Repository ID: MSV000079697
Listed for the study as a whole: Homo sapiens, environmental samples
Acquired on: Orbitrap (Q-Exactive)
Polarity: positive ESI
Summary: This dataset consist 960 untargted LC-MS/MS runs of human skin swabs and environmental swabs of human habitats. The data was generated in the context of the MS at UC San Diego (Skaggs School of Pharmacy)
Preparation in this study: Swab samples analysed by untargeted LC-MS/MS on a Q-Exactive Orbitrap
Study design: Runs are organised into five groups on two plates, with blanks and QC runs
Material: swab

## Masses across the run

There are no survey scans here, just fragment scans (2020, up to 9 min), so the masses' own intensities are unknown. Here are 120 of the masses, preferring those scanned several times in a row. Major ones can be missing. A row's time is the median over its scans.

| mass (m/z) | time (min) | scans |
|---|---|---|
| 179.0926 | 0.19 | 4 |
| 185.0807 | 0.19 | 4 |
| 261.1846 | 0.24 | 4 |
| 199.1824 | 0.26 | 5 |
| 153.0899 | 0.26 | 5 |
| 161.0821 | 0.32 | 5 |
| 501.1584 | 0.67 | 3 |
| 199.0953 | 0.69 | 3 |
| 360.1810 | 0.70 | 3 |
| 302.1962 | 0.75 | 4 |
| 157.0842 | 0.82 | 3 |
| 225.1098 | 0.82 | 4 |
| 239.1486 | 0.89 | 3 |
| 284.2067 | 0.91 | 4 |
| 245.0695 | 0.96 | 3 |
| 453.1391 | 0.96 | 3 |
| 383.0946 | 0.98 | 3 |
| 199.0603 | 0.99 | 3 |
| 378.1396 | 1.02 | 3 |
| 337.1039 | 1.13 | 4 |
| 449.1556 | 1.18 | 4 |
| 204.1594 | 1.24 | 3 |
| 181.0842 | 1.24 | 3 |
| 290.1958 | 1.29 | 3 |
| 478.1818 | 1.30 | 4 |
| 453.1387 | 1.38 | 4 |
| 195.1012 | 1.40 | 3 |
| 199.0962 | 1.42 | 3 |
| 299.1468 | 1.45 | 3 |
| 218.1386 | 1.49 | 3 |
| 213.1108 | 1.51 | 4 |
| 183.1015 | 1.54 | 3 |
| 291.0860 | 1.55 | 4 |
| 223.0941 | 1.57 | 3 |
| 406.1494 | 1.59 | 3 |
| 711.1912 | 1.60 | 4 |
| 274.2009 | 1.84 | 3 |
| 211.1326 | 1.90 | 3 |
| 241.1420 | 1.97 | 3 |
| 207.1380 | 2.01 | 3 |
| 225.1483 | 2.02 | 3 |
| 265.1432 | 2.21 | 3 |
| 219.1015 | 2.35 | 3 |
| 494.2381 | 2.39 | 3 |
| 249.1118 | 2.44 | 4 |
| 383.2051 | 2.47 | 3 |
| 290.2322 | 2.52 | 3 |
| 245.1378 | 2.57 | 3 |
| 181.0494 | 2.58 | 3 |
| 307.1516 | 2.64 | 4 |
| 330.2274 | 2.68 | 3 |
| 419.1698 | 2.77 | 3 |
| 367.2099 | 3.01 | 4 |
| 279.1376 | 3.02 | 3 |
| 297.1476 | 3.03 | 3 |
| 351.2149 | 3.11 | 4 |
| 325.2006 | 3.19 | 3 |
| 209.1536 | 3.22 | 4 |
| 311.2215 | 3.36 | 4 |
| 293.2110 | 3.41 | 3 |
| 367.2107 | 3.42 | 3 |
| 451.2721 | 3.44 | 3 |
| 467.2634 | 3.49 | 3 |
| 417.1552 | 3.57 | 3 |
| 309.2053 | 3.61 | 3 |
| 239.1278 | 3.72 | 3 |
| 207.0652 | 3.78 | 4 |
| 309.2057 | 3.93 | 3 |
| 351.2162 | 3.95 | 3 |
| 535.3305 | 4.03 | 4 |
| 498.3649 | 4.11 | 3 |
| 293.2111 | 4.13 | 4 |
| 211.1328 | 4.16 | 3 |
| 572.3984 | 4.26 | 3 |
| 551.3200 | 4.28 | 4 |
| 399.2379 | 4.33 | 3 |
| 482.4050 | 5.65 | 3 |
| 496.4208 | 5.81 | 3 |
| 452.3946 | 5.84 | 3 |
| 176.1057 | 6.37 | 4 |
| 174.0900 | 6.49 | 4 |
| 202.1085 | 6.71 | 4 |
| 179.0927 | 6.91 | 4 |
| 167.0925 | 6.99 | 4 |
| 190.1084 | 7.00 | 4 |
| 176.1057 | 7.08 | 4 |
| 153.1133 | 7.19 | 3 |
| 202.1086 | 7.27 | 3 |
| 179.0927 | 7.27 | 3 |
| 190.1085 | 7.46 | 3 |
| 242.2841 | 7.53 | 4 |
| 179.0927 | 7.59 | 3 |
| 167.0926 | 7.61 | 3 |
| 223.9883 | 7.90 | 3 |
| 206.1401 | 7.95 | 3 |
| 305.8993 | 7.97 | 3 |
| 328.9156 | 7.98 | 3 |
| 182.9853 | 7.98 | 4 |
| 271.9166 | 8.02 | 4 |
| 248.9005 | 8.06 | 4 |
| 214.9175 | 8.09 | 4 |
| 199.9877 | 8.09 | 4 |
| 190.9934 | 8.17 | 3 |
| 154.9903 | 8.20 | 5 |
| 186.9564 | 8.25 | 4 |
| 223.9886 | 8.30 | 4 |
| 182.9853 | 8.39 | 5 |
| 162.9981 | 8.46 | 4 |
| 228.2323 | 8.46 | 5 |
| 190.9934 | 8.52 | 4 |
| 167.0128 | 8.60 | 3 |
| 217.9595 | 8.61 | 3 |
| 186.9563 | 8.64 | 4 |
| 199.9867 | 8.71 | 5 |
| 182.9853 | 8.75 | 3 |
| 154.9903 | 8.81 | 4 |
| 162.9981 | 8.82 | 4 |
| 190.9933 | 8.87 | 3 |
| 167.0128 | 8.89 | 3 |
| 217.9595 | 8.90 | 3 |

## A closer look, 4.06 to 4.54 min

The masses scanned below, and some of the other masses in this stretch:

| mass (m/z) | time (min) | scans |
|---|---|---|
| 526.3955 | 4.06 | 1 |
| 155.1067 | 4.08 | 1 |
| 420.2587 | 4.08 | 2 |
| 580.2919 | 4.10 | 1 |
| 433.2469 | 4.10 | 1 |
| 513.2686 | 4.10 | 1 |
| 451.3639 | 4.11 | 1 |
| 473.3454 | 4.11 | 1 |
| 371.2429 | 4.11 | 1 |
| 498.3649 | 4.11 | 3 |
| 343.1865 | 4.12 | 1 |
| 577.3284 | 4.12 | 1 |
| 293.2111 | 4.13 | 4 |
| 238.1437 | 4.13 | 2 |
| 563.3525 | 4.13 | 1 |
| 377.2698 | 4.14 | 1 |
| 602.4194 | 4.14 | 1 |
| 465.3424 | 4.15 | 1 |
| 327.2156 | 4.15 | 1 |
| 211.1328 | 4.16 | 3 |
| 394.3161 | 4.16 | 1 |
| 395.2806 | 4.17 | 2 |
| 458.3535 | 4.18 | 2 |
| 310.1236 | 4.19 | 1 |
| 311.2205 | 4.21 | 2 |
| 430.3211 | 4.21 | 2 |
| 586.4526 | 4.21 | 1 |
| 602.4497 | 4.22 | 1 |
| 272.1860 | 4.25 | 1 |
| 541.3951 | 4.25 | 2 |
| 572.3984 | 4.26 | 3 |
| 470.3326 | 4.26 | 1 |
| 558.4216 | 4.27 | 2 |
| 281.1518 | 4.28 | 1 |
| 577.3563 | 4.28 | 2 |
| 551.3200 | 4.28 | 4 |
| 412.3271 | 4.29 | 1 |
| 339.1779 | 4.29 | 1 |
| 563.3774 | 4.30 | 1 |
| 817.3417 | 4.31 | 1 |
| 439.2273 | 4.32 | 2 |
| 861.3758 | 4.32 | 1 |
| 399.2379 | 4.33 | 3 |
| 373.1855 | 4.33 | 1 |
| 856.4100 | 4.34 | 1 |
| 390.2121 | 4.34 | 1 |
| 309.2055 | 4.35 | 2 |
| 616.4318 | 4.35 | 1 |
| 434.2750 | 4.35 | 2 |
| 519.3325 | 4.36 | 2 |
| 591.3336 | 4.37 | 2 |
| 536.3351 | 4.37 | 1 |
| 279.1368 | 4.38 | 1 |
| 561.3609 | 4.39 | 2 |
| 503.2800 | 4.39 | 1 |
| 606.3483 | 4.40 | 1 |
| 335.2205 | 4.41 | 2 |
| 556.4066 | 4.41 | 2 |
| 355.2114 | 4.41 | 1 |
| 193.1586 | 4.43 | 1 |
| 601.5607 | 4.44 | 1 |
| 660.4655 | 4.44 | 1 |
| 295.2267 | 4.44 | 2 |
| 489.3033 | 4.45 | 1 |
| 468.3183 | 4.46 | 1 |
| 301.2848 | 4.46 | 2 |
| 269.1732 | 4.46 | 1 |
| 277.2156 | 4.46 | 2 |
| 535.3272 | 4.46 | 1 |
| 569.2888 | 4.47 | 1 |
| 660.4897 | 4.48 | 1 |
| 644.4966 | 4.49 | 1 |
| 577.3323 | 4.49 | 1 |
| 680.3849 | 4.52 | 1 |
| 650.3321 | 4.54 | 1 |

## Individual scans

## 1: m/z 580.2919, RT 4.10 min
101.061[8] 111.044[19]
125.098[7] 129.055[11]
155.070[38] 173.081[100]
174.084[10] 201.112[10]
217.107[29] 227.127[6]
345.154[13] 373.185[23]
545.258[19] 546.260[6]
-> Fragments with one fitting formula: 129.055 C6H9O3+, 111.044 C6H7O2+.

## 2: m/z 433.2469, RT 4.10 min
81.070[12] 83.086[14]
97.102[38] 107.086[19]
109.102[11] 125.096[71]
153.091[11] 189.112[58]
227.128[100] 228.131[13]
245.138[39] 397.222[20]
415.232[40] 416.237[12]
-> Reads as magnesium adduct ion (MgC18H39N3O5S+). Estimated probability 0.54.

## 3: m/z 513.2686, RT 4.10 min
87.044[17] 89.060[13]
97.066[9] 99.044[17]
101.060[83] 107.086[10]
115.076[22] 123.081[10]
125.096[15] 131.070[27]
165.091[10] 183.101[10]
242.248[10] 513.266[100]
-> Tentative formulas, best first: C26H41O10+ 0.68. Assuming C26H41O10+: assigned ions: 183.101 C10H15O3+, 165.091 C10H13O2+, 131.070 C6H11O3+, 115.076 C6H11O2+, 107.086 C8H11+, 101.060 C5H9O2+, 99.044 C5H7O2+, 89.060 C4H9O2+, 87.044 C4H7O2+.

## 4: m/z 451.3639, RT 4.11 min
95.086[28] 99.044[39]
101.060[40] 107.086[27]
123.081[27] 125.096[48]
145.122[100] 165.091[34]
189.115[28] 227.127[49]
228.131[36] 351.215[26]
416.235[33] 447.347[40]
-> Tentative formulas, best first: C25H47N4O3+ 0.22; C24H51O7+ 0.18. Fragments with one fitting formula: 145.122 C8H17O2+, 107.086 C8H11+, 101.060 C5H9O2+, 99.044 C5H7O2+, 95.086 C7H11+.

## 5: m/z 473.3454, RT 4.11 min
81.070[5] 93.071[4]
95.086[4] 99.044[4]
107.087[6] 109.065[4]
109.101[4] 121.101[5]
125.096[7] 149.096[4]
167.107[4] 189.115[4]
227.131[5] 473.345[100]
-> Fragments with one fitting formula: 149.096 C10H13O+, 121.101 C9H13+, 109.101 C8H13+, 109.065 C7H9O+, 99.044 C5H7O2+, 95.086 C7H11+, 81.070 C6H9+.

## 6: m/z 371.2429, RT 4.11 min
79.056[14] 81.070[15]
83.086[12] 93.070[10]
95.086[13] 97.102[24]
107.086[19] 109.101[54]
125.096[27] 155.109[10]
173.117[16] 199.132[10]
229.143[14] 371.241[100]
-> Best ion formula, uncertain: C20H35O6+. A better scan would help confirm this. Estimated probability 0.80.
Assigned peaks:
- m/z 81.070 C6H9+
- m/z 83.086 C6H11+
- m/z 93.070 C7H9+
- m/z 95.086 C7H11+
- m/z 97.102 C7H13+
- m/z 107.086 C8H11+
- m/z 109.101 C8H13+
- m/z 173.117 C9H17O3+ (loss of C11H18O3)
- m/z 199.132 C11H19O3+ (loss of C9H16O3)
- m/z 229.143 C12H21O4+ (loss of C8H14O2)
- m/z 371.241 C20H35O6+ (precursor)

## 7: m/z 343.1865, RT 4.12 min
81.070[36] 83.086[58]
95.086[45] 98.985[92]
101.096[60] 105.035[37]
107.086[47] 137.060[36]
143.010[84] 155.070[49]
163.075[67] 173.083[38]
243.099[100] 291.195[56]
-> C14H32O7P+; most likely C14H31O7P as [M+H]+. No structure assigned. Another ion of the same compound would help confirm this. Estimated probability 0.81.
Assigned peaks:
- m/z 81.070 C6H9+
- m/z 83.086 C6H11+
- m/z 95.086 C7H11+
- m/z 98.985 H4O4P+
- m/z 101.096 C6H13O+
- m/z 107.086 C8H11+
- m/z 137.060 C8H9O2+
- m/z 143.010 C2H8O5P+
- m/z 155.070 C8H11O3+
- m/z 163.075 C10H11O2+
- m/z 243.099 C8H20O6P+ (loss of C6H12O)

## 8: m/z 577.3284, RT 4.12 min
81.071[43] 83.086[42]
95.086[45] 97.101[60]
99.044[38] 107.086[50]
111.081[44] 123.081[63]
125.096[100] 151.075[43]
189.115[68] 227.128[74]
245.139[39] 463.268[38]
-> Fragments with one fitting formula: 111.081 C7H11O+, 107.086 C8H11+, 99.044 C5H7O2+, 97.101 C7H13+, 95.086 C7H11+, 83.086 C6H11+, 81.071 C6H9+.

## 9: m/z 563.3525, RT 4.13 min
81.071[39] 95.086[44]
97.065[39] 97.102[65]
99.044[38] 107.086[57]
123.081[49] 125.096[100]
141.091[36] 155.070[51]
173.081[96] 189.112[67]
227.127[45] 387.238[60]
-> Best ion formula, uncertain: C30H52NaO8+. Another ion of the same compound would help confirm this. Estimated probability 0.62.
Assigned peaks:
- m/z 81.071 C6H9+
- m/z 95.086 C7H11+
- m/z 97.065 C6H9O+
- m/z 97.102 C7H13+
- m/z 99.044 C5H7O2+
- m/z 107.086 C8H11+
- m/z 141.091 C8H13O2+
- m/z 155.070 C8H11O3+
- m/z 173.081 C8H13O4+
- m/z 189.112 C9H17O4+
- m/z 227.127 C12H19O4+
- m/z 387.238 C20H35O7+ (loss of C10H17NaO)

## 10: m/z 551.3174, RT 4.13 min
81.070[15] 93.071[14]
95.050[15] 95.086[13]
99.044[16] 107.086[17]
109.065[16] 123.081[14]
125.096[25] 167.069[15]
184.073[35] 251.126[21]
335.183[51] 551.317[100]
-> Fragments with one fitting formula: 109.065 C7H9O+, 107.086 C8H11+, 99.044 C5H7O2+, 95.086 C7H11+, 95.050 C6H7O+, 93.071 C7H9+, 81.070 C6H9+.

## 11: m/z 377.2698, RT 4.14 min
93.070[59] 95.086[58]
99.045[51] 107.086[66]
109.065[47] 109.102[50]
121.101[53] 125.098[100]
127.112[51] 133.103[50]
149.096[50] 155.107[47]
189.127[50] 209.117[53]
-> Best ion formula, uncertain: C23H37O4+. A better scan would help confirm this. Estimated probability 0.62.
Assigned peaks:
- m/z 93.070 C7H9+
- m/z 95.086 C7H11+
- m/z 99.045 C5H7O2+
- m/z 107.086 C8H11+
- m/z 109.065 C7H9O+
- m/z 109.102 C8H13+
- m/z 121.101 C9H13+
- m/z 127.112 C8H15O+
- m/z 149.096 C10H13O+
- m/z 155.107 C9H15O2+
- m/z 189.127 C13H17O+ (loss of C10H20O3)
- m/z 209.117 C12H17O3+ (loss of C11H20O)

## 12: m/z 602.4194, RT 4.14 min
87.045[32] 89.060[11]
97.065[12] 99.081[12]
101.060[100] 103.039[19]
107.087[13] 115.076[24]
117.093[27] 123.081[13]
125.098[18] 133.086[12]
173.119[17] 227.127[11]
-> Fragments with one fitting formula: 133.086 C6H13O3+, 115.076 C6H11O2+, 103.039 C4H7O3+, 101.060 C5H9O2+, 99.081 C6H11O+, 97.065 C6H9O+, 89.060 C4H9O2+.

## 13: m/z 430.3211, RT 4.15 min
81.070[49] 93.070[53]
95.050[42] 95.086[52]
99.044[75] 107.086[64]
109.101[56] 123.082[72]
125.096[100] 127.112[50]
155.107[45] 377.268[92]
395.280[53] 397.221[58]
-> Fragments with one fitting formula: 155.107 C9H15O2+, 127.112 C8H15O+, 109.101 C8H13+, 107.086 C8H11+, 99.044 C5H7O2+, 95.086 C7H11+, 95.050 C6H7O+, 93.070 C7H9+, 81.070 C6H9+.

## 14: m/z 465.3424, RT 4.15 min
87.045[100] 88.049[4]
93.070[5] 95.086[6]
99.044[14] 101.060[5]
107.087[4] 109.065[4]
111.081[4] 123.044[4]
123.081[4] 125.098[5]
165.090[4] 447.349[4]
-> Best ion formula, uncertain: C24H49O8+. Another ion of the same compound would help confirm this. Estimated probability 0.62.
Assigned peaks:
- m/z 87.045 C4H7O2+
- m/z 93.070 C7H9+
- m/z 95.086 C7H11+
- m/z 99.044 C5H7O2+
- m/z 101.060 C5H9O2+
- m/z 111.081 C7H11O+
- m/z 123.044 C7H7O2+

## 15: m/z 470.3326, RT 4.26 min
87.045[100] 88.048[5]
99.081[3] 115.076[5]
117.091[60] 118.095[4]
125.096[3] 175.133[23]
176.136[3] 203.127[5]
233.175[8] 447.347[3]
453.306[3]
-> C22H48NO9+; most likely C22H44O9 as [M+NH4]+. No structure assigned. Estimated probability 0.95.
Assigned peaks:
- m/z 87.045 C4H7O2+
- m/z 115.076 C6H11O2+
- m/z 117.091 C6H13O2+
- m/z 175.133 C9H19O3+
- m/z 203.127 C10H19O4+
- m/z 233.175 C12H25O4+

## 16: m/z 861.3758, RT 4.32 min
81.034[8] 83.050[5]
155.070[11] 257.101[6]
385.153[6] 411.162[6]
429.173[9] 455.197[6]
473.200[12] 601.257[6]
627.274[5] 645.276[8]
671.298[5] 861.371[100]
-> Fragments with one fitting formula: 81.034 C5H5O+.

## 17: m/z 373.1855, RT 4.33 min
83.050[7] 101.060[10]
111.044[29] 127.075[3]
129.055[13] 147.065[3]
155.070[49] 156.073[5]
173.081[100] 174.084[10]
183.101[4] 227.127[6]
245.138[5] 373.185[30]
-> Composition C18H29O8+; not identified further. Estimated probability 0.92.
Assigned peaks:
- m/z 83.050 C5H7O+
- m/z 101.060 C5H9O2+
- m/z 111.044 C6H7O2+
- m/z 129.055 C6H9O3+
- m/z 155.070 C8H11O3+
- m/z 173.081 C8H13O4+
- m/z 183.101 C10H15O3+ (loss of C8H14O5)
- m/z 227.127 C12H19O4+ (loss of C6H10O4)
- m/z 245.138 C12H21O5+ (loss of C6H8O3)
- m/z 373.185 C18H29O8+ (precursor)

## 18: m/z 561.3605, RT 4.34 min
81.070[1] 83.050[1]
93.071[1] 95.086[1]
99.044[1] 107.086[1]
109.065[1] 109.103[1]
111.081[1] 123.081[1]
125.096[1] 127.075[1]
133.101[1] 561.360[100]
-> C27H54NaO10+; most likely C27H54O10 as [M+Na]+. No structure assigned. Another ion of the same compound would help confirm this. Estimated probability 0.90.
Assigned peaks:
- m/z 81.070 C6H9+
- m/z 83.050 C5H7O+
- m/z 95.086 C7H11+
- m/z 99.044 C5H7O2+
- m/z 107.086 C8H11+
- m/z 109.065 C7H9O+
- m/z 111.081 C7H11O+
- m/z 127.075 C7H11O2+
- m/z 133.101 C10H13+
- m/z 561.360 C27H54NaO10+ (precursor)

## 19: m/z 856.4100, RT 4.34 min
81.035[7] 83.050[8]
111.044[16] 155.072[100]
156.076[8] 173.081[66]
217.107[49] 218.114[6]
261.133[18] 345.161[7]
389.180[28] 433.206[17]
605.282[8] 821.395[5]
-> Fragments with one fitting formula: 111.044 C6H7O2+, 83.050 C5H7O+.

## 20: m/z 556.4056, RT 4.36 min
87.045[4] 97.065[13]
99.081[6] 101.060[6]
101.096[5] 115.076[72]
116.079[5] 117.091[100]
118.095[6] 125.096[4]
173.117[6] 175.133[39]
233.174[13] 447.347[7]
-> Elutes with scan 18, and the two masses fit one molecule, C27H54O10, as [M+Na]+ there and [M+NH4]+ here. The ion is then C27H58NO10+.
Assigned peaks:
- m/z 87.045 C4H7O2+
- m/z 97.065 C6H9O+
- m/z 99.081 C6H11O+
- m/z 101.060 C5H9O2+
- m/z 101.096 C6H13O+
- m/z 115.076 C6H11O2+
- m/z 117.091 C6H13O2+
- m/z 173.117 C9H17O3+
- m/z 175.133 C9H19O3+
- m/z 233.174 C12H25O4+

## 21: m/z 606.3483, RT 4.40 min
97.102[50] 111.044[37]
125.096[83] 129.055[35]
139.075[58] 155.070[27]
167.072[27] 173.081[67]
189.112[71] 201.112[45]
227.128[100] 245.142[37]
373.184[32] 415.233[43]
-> Best ion formula, uncertain: C29H52NO12+. Estimated probability 0.81.
Assigned peaks:
- m/z 97.102 C7H13+
- m/z 111.044 C6H7O2+
- m/z 129.055 C6H9O3+
- m/z 139.075 C8H11O2+
- m/z 155.070 C8H11O3+
- m/z 167.072 C12H9N+•
- m/z 173.081 C8H13O4+
- m/z 189.112 C9H17O4+
- m/z 201.112 C10H17O4+
- m/z 227.128 C12H19O4+
- m/z 415.233 C21H35O8+ (loss of C8H17NO4)

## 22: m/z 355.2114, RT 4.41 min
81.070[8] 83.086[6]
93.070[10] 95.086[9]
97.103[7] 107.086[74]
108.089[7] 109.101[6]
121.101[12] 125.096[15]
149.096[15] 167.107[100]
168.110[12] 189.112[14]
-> C19H31O6+; most likely C19H30O6 as [M+H]+. No structure assigned. Estimated probability 0.87.
Assigned peaks:
- m/z 81.070 C6H9+
- m/z 83.086 C6H11+
- m/z 93.070 C7H9+
- m/z 95.086 C7H11+
- m/z 107.086 C8H11+
- m/z 109.101 C8H13+
- m/z 121.101 C9H13+
- m/z 149.096 C10H13O+
- m/z 167.107 C10H15O2+ (loss of C9H16O4)
- m/z 189.112 C9H17O4+ (loss of C10H14O2)

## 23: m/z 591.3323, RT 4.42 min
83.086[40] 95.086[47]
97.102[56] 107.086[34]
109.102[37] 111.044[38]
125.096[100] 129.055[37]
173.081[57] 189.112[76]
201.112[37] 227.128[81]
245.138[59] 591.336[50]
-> Tentative formulas, best first: C24H51N2O14+ 0.13. Fragments with one fitting formula: 129.055 C6H9O3+, 111.044 C6H7O2+, 109.102 C8H13+, 107.086 C8H11+, 97.102 C7H13+, 95.086 C7H11+, 83.086 C6H11+.

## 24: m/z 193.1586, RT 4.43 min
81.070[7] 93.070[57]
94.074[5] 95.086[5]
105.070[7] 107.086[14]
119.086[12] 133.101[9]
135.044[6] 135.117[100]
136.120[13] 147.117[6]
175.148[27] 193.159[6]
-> C13H21O+; most likely C13H20O as [M+H]+. No structure assigned. Estimated probability 0.79.
Assigned peaks:
- m/z 81.070 C6H9+ (loss of C7H12O)
- m/z 93.070 C7H9+ (loss of C6H12O)
- m/z 95.086 C7H11+ (loss of C6H10O)
- m/z 105.070 C8H9+ (loss of C5H12O)
- m/z 107.086 C8H11+ (loss of C5H10O)
- m/z 119.086 C9H11+ (loss of C4H10O)
- m/z 133.101 C10H13+ (loss of C3H8O)
- m/z 135.117 C10H15+ (loss of C3H6O)
- m/z 147.117 C11H15+ (loss of C2H6O)
- m/z 175.148 C13H19+ (loss of H2O)
- m/z 193.159 C13H21O+ (precursor)
Candidates for C13H20O [M+H]+, with the chance of each:
- Ionone, CC(=O)C=CC1C(C)=CCCC1(C)C 0.10
- 1-(3-methyl-6-prop-1-en-2-ylcyclohex-2-en-1-yl)propan-2-one, C=C(C)C1CCC(C)=CC1CC(C)=O 0.05
- pseudoionone, CC(=O)C=CC=C(C)CCC=C(C)C 0.04
- not listed 0.81

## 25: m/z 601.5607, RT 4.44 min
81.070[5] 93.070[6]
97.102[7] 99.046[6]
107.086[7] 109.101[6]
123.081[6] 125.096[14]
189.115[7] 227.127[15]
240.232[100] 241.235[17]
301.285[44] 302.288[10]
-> Best ion formula, uncertain: C34H73N4O4+. Estimated probability 0.78.
Assigned peaks:
- m/z 81.070 C6H9+
- m/z 93.070 C7H9+
- m/z 97.102 C7H13+
- m/z 107.086 C8H11+
- m/z 109.101 C8H13+
- m/z 227.127 C12H19O4+
- m/z 240.232 C15H30NO+
- m/z 301.285 C17H37N2O2+

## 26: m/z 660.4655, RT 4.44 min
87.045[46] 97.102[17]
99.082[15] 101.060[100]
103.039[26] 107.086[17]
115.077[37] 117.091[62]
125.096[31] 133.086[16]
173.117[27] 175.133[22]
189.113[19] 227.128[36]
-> Tentative formulas, best first: C35H66NO10+ 0.18. Fragments with one fitting formula: 173.117 C9H17O3+, 133.086 C6H13O3+, 117.091 C6H13O2+, 107.086 C8H11+, 103.039 C4H7O3+, 101.060 C5H9O2+, 97.102 C7H13+, 87.045 C4H7O2+.

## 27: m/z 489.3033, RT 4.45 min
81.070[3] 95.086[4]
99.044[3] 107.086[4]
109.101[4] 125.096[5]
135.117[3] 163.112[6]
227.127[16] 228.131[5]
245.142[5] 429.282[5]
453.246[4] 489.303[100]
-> Best ion formula, uncertain: C23H46NaO9+. Another ion of the same compound would help confirm this. Estimated probability 0.76.
Assigned peaks:
- m/z 81.070 C6H9+
- m/z 95.086 C7H11+
- m/z 99.044 C5H7O2+
- m/z 107.086 C8H11+
- m/z 109.101 C8H13+
- m/z 135.117 C10H15+
- m/z 163.112 C11H15O+
- m/z 227.127 C12H19O4+
- m/z 429.282 C21H42NaO7+ (loss of C2H4O2)
- m/z 489.303 C23H46NaO9+ (precursor)

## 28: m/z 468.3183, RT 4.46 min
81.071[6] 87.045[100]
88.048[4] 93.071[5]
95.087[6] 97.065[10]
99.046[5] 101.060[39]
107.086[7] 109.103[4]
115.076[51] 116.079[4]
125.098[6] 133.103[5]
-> Fragments with one fitting formula: 115.076 C6H11O2+, 107.086 C8H11+, 101.060 C5H9O2+, 97.065 C6H9O+, 87.045 C4H7O2+, 81.071 C6H9+.

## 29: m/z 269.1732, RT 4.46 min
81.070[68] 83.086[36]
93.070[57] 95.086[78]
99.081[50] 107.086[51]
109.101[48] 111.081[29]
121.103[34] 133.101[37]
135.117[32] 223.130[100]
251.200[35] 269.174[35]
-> Best ion formula, uncertain: C15H25O4+. Another ion of the same compound would help confirm this. Estimated probability 0.88.
Assigned peaks:
- m/z 81.070 C6H9+ (loss of C9H16O4)
- m/z 83.086 C6H11+ (loss of C9H14O4)
- m/z 93.070 C7H9+ (loss of C8H16O4)
- m/z 95.086 C7H11+ (loss of C8H14O4)
- m/z 99.081 C6H11O+ (loss of C9H14O3)
- m/z 107.086 C8H11+ (loss of C7H14O4)
- m/z 109.101 C8H13+ (loss of C7H12O4)
- m/z 111.081 C7H11O+ (loss of C8H14O3)
- m/z 133.101 C10H13+ (loss of C5H12O4)
- m/z 135.117 C10H15+ (loss of C5H10O4)
- m/z 269.174 C15H25O4+ (precursor)

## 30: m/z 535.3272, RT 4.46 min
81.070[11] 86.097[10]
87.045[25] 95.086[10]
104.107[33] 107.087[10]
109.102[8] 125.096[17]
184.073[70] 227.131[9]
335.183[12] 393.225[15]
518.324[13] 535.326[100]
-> Fragments with one fitting formula: 109.102 C8H13+, 104.107 C5H14NO+, 95.086 C7H11+, 87.045 C4H7O2+, 86.097 C5H12N+, 81.070 C6H9+.

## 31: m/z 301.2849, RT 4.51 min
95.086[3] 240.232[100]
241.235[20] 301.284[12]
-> [M+H]+ of C17H36N2O2; probably lauramidopropyl dimethylamine oxide, CCCCCCCCCCCC(=O)NCCC[N+](C)(C)[O-] or a near isomer. Estimated probability 0.76.
Assigned peaks:
- m/z 240.232 C15H30NO+ (loss of C2H7NO)
- m/z 301.284 C17H37N2O2+ (precursor)

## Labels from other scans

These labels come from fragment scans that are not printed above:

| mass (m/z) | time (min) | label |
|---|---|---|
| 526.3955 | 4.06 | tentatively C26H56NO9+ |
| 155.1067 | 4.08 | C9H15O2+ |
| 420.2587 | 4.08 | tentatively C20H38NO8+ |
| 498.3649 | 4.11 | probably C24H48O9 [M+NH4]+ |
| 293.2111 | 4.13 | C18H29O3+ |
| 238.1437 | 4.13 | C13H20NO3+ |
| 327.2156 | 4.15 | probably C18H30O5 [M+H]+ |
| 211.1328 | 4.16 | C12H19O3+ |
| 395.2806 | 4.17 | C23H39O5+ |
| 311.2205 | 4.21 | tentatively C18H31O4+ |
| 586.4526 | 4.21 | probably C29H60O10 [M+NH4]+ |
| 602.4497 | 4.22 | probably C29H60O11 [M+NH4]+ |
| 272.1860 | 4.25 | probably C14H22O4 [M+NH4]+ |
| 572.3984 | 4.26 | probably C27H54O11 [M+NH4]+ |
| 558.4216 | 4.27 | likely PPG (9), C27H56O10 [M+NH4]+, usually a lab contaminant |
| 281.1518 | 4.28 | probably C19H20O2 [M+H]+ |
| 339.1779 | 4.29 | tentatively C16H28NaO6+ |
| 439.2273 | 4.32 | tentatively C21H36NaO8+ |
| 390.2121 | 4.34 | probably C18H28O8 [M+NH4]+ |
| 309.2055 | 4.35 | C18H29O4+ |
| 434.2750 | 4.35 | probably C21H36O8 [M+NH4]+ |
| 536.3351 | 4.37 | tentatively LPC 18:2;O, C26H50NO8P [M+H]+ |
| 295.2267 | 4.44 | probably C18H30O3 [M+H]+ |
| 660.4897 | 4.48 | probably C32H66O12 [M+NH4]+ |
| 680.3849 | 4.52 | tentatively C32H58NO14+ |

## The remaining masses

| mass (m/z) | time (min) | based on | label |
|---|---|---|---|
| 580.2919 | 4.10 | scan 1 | unknown |
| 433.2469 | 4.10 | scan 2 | probably a magnesium adduct ion |
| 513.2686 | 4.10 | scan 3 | unknown |
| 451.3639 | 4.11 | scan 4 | unknown |
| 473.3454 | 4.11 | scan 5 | unknown |
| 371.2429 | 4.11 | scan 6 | tentatively C20H35O6+ |
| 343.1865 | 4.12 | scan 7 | probably C14H31O7P [M+H]+ |
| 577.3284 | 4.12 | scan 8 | unknown |
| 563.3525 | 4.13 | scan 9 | tentatively C30H52NaO8+ |
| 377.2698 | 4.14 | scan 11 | tentatively C23H37O4+ |
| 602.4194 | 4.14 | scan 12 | unknown |
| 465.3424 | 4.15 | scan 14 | tentatively C24H49O8+ |
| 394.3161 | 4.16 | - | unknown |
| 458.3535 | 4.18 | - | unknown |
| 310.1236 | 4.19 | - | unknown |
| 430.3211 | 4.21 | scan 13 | unknown |
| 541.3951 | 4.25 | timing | probably [M+H]+ of the molecule that gives 558.4216 (likely PPG (9)), usually a lab contaminant |
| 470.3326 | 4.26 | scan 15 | probably C22H44O9 [M+NH4]+ |
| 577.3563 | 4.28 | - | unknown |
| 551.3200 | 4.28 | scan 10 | unknown |
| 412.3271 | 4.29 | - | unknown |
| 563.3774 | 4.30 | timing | probably [M+Na]+ of the molecule that gives 558.4216 (likely PPG (9)), usually a lab contaminant |
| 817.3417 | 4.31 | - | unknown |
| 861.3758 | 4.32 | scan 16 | unknown |
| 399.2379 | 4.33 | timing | probably [M+H-H2O]+ of the molecule that gives 434.2750 (C21H36O8) |
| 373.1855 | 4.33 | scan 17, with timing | probably [M+H]+ of the molecule that gives 390.2121 (C18H28O8) |
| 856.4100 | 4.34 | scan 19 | unknown |
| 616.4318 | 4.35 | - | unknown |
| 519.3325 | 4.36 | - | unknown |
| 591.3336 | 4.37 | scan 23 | unknown |
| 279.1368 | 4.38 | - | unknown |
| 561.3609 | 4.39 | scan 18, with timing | probably [M+Na]+ of the molecule that gives 556.4066 (C27H54O10) |
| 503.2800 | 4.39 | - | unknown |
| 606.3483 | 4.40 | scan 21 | tentatively C29H52NO12+ |
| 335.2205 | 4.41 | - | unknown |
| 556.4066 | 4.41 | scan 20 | probably C27H54O10 [M+NH4]+ |
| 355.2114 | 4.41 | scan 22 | probably C19H30O6 [M+H]+ |
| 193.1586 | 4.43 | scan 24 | probably C13H20O [M+H]+ |
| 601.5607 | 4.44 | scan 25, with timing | probably [2M+H]+ of the molecule that gives 301.2848 (likely lauramidopropyl dimethylamine oxide or an isomer), usually a lab contaminant |
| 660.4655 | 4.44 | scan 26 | unknown |
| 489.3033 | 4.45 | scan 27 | tentatively C23H46NaO9+ |
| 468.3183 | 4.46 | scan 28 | unknown |
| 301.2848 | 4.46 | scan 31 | likely lauramidopropyl dimethylamine oxide or an isomer, C17H36N2O2 [M+H]+, usually a lab contaminant |
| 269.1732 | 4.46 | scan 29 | tentatively C15H25O4+ |
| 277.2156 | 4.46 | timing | probably [M+H-H2O]+ of the molecule that gives 295.2267 (C18H30O3) |
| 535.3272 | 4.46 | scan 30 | unknown |
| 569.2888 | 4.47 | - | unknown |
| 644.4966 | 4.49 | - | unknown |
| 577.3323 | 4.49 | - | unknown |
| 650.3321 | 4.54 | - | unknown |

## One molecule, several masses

- At 4.27 min, 3 masses probably come from one molecule, likely PPG (9) (C27H56O10), usually a lab contaminant: 558.4216 [M+NH4]+, 541.3951 [M+H]+ and 563.3774 [M+Na]+.
- At 4.34 min, 2 masses probably come from one molecule, C18H28O8: 390.2121 [M+NH4]+ and 373.1855 [M+H]+.
- At 4.35 min, 2 masses probably come from one molecule, C21H36O8: 434.2750 [M+NH4]+ and 399.2379 [M+H-H2O]+.
- At 4.41 min, 2 masses probably come from one molecule, C27H54O10: 556.4066 [M+NH4]+ and 561.3609 [M+Na]+.
- At 4.44 min, 2 masses probably come from one molecule, C18H30O3: 295.2267 [M+H]+ and 277.2156 [M+H-H2O]+.
- At 4.46 min, 2 masses probably come from one molecule, likely lauramidopropyl dimethylamine oxide or an isomer (C17H36N2O2), usually a lab contaminant: 301.2848 [M+H]+ and 601.5607 [2M+H]+.